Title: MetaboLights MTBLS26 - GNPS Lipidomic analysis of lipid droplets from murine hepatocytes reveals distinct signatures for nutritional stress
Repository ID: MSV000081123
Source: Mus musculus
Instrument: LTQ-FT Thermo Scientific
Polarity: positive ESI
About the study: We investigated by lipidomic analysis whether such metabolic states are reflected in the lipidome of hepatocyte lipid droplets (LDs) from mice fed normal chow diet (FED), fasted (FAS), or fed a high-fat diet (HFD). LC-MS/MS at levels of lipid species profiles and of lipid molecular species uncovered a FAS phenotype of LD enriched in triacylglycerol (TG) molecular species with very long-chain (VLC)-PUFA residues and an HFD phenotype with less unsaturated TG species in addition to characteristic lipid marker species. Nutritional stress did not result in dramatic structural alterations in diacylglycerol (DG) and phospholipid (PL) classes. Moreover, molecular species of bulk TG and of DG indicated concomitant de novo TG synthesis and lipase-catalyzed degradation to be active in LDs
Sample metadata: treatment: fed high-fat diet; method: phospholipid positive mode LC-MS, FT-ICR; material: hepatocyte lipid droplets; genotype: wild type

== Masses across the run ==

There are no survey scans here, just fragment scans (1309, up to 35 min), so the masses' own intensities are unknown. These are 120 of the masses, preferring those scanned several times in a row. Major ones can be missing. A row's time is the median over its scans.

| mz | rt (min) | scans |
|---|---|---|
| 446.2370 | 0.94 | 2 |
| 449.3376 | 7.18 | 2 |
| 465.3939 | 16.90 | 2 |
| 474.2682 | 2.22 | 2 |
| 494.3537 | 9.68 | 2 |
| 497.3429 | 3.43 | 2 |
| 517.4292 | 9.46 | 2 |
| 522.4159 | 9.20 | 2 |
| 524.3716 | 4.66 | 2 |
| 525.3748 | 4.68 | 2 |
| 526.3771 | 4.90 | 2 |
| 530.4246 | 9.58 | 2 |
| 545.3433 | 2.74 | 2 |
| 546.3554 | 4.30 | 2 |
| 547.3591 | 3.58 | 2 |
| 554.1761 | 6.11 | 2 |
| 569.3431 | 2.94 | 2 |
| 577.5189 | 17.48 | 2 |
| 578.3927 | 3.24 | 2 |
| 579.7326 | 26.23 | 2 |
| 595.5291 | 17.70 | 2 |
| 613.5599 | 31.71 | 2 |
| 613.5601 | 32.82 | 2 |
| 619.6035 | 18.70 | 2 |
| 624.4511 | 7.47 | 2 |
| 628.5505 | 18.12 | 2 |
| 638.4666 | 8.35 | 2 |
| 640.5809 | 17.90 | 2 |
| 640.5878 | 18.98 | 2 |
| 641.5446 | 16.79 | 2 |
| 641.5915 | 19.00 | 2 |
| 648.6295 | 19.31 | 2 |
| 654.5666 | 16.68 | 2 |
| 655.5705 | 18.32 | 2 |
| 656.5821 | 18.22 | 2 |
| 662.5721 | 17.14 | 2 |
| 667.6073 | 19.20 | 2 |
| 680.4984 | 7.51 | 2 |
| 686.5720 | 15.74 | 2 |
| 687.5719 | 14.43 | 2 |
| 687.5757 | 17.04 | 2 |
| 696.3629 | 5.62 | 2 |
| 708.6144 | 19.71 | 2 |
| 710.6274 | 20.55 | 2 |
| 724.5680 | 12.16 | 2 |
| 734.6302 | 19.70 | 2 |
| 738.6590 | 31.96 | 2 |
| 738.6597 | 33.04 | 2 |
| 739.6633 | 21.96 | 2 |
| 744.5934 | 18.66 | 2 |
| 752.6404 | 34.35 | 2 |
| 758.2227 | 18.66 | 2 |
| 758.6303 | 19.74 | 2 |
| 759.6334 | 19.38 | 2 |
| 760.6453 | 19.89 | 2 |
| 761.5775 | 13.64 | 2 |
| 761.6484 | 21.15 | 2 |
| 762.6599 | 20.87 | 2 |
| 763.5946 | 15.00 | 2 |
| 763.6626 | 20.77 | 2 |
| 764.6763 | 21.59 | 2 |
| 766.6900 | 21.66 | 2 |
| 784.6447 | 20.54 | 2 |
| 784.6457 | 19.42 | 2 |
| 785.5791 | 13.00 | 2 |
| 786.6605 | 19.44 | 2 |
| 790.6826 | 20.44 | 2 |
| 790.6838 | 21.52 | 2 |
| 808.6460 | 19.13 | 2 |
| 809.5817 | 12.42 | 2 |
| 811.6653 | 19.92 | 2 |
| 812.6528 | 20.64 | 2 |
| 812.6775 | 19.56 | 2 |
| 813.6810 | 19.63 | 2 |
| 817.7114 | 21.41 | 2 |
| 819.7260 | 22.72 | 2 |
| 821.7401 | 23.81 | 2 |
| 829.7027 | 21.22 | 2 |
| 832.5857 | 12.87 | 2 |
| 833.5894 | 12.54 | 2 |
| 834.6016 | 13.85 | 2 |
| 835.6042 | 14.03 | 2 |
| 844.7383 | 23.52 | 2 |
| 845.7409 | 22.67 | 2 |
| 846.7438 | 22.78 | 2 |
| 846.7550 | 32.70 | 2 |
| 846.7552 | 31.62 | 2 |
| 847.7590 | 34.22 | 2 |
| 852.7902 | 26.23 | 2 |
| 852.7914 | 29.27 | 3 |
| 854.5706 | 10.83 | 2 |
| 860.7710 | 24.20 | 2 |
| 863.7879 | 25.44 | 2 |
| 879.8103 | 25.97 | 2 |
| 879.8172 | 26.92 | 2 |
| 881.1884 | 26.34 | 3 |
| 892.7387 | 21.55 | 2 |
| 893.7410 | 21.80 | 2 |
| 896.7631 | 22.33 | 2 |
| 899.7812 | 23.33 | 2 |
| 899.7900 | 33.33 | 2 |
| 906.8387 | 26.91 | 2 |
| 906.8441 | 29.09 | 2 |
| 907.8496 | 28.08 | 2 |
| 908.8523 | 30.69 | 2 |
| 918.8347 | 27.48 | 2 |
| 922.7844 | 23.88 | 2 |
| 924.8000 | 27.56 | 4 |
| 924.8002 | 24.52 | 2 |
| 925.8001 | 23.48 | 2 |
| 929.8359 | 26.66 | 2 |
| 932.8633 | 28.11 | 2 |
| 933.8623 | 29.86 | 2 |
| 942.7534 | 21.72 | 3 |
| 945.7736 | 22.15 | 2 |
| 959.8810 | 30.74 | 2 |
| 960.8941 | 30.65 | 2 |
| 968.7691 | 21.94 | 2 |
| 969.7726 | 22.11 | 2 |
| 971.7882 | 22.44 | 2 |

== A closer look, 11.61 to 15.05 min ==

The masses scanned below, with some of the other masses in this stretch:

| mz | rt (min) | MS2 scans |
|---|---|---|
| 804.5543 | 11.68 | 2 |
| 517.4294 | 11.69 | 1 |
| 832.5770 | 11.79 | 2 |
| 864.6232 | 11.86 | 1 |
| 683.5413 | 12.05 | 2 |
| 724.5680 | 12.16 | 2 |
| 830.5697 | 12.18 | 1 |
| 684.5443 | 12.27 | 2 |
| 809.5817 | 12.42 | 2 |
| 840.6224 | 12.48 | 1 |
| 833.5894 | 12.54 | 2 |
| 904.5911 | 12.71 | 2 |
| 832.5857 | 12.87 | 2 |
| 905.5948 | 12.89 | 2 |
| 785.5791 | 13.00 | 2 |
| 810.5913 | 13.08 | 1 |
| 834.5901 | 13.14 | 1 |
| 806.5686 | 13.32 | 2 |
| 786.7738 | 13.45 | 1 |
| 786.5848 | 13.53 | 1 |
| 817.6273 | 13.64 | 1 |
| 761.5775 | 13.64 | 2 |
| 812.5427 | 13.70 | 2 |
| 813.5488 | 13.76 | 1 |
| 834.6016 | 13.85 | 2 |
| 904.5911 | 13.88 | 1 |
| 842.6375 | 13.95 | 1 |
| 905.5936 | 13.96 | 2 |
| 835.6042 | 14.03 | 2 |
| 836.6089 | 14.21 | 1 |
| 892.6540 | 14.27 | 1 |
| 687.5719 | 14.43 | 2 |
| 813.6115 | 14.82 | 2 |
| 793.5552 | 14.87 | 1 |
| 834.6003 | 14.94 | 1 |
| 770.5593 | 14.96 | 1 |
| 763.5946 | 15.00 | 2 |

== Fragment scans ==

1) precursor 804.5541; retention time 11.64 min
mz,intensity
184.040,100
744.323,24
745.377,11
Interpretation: Likely formula C46H78NO8P ([M+H]+, ion C46H79NO8P+). A better scan would help confirm this.
Annotated peaks: 184.040 C11H6NO2+

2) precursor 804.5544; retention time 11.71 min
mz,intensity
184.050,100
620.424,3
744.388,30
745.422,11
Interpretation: Tentative composition C46H79NO8P+. A better scan would help confirm this.

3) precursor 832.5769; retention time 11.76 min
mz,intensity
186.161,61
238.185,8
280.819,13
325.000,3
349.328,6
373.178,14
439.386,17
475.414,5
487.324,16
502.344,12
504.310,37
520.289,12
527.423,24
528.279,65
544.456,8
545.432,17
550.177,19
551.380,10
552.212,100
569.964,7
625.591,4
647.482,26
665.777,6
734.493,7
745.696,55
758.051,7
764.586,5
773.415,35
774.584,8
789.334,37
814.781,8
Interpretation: Tentative composition C48H81NO8P+. What was isolated is the M+2 isotope of that ion.

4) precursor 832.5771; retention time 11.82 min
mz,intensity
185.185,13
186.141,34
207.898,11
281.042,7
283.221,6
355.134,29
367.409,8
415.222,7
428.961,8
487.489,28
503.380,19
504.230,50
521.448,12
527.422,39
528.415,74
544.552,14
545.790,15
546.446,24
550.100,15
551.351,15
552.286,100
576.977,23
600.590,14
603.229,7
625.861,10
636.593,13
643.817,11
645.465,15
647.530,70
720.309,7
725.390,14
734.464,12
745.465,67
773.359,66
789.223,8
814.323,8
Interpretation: Tentatively the lipid PC 40:8 (C48H81NO8P, [M]+). What was isolated is the M+2 isotope of that ion.

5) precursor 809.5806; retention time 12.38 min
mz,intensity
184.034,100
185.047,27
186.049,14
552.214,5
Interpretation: Tentative composition C45H82N2O8P+. A better scan would help confirm this.

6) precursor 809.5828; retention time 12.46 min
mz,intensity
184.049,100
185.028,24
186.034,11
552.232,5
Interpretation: Tentative composition C45H82N2O8P+. A better scan would help confirm this.

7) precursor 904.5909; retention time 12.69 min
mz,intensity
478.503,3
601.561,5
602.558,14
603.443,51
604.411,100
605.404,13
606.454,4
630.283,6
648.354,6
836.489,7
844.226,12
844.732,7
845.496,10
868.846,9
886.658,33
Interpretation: Tentatively the lipid PI 38:4 (C47H83O13P, [M+NH4]+).
Annotated peaks: 602.558 C36H77NO3P+; 601.561 C40H73O3+

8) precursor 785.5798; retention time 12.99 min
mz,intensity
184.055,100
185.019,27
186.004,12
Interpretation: Tentative composition C43H82N2O8P+. Much of the strong signal is not assigned to this ion.

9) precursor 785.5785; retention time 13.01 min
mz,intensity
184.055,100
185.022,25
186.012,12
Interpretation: Tentative composition C43H82N2O8P+. A better scan would help confirm this. Much of the strong signal is not assigned to this ion.

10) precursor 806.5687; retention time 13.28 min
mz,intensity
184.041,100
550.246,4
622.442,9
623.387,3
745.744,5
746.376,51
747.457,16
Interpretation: Likely formula C46H80NO8P ([M+H]+, ion C46H81NO8P+). Likely class: Glycerophospholipids.
Annotated peaks: 622.442 C32H65NO8P+; 184.041 C11H6NO2+

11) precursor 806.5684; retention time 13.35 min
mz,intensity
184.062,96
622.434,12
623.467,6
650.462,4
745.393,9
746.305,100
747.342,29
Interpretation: Tentative composition C46H81NO8P+. A better scan would help confirm this. Much of the strong signal is not assigned to this ion.

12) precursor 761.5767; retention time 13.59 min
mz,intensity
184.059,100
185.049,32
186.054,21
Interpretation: Tentative composition C41H82N2O8P+.
Annotated peaks: 184.059 C8H10NO4+

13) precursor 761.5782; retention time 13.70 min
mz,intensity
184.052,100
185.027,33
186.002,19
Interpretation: Tentative composition C41H82N2O8P+.

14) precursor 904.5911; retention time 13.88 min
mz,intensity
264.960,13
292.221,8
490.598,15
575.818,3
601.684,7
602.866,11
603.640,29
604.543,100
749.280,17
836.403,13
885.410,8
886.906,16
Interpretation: Tentative composition C47H87NO13P+.
Annotated peaks: 604.543 C35H75NO4P+; 603.640 C42H83O+

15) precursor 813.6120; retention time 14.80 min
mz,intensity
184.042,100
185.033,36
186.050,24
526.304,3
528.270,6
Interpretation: Tentative composition C45H86N2O8P+.

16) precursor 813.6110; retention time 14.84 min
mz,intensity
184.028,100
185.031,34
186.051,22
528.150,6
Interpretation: Tentative composition C45H86N2O8P+.

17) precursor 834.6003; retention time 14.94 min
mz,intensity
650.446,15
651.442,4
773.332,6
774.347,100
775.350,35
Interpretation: Tentative composition C46H86NNaO8P+. This ion alone may not settle the call. Much of the strong signal is not assigned to this ion.

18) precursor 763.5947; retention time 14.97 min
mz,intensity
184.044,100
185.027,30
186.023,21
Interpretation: Tentative composition C41H84N2O8P+.

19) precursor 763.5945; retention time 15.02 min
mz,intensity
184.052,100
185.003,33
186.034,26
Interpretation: Tentatively the lipid PC 33:1 (C41H80NO8P, [M+NH4]+). A better scan would help confirm this.

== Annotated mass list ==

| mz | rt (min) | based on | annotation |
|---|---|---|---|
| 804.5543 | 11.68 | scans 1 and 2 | probably C46H78NO8P [M+H]+ |
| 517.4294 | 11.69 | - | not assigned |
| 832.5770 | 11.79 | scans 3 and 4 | perhaps an isotope peak of C48H81NO8P+ |
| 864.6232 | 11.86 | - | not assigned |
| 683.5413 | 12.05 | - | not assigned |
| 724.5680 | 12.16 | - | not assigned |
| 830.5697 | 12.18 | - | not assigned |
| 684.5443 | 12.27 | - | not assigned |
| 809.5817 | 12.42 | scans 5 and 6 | tentatively C45H82N2O8P+ |
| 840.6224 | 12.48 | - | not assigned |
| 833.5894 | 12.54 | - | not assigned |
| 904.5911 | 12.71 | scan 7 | tentatively PI 38:4, C47H83O13P [M+NH4]+ |
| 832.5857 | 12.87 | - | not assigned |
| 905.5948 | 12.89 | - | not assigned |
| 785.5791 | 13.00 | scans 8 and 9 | tentatively C43H82N2O8P+ (the spectrum may be mixed) |
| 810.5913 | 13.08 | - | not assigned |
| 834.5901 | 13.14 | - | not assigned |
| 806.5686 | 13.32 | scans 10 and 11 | probably C46H80NO8P [M+H]+ |
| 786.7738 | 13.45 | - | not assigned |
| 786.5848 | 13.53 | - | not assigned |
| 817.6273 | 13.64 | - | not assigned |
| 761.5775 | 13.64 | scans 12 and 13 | tentatively C41H82N2O8P+ |
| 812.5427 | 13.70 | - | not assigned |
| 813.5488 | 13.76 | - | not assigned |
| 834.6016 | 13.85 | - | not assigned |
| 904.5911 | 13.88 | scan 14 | tentatively C47H87NO13P+ |
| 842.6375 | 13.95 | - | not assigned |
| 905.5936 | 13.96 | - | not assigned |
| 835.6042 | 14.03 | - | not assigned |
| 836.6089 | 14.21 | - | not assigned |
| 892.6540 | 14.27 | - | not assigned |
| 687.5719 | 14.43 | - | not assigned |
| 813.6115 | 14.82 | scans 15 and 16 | tentatively C45H86N2O8P+ |
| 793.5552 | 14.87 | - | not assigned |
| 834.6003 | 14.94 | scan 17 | tentatively C46H86NNaO8P+ (the spectrum may be mixed) |
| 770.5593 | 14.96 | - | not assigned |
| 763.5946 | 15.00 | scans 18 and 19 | tentatively PC 33:1, C41H80NO8P [M+NH4]+ |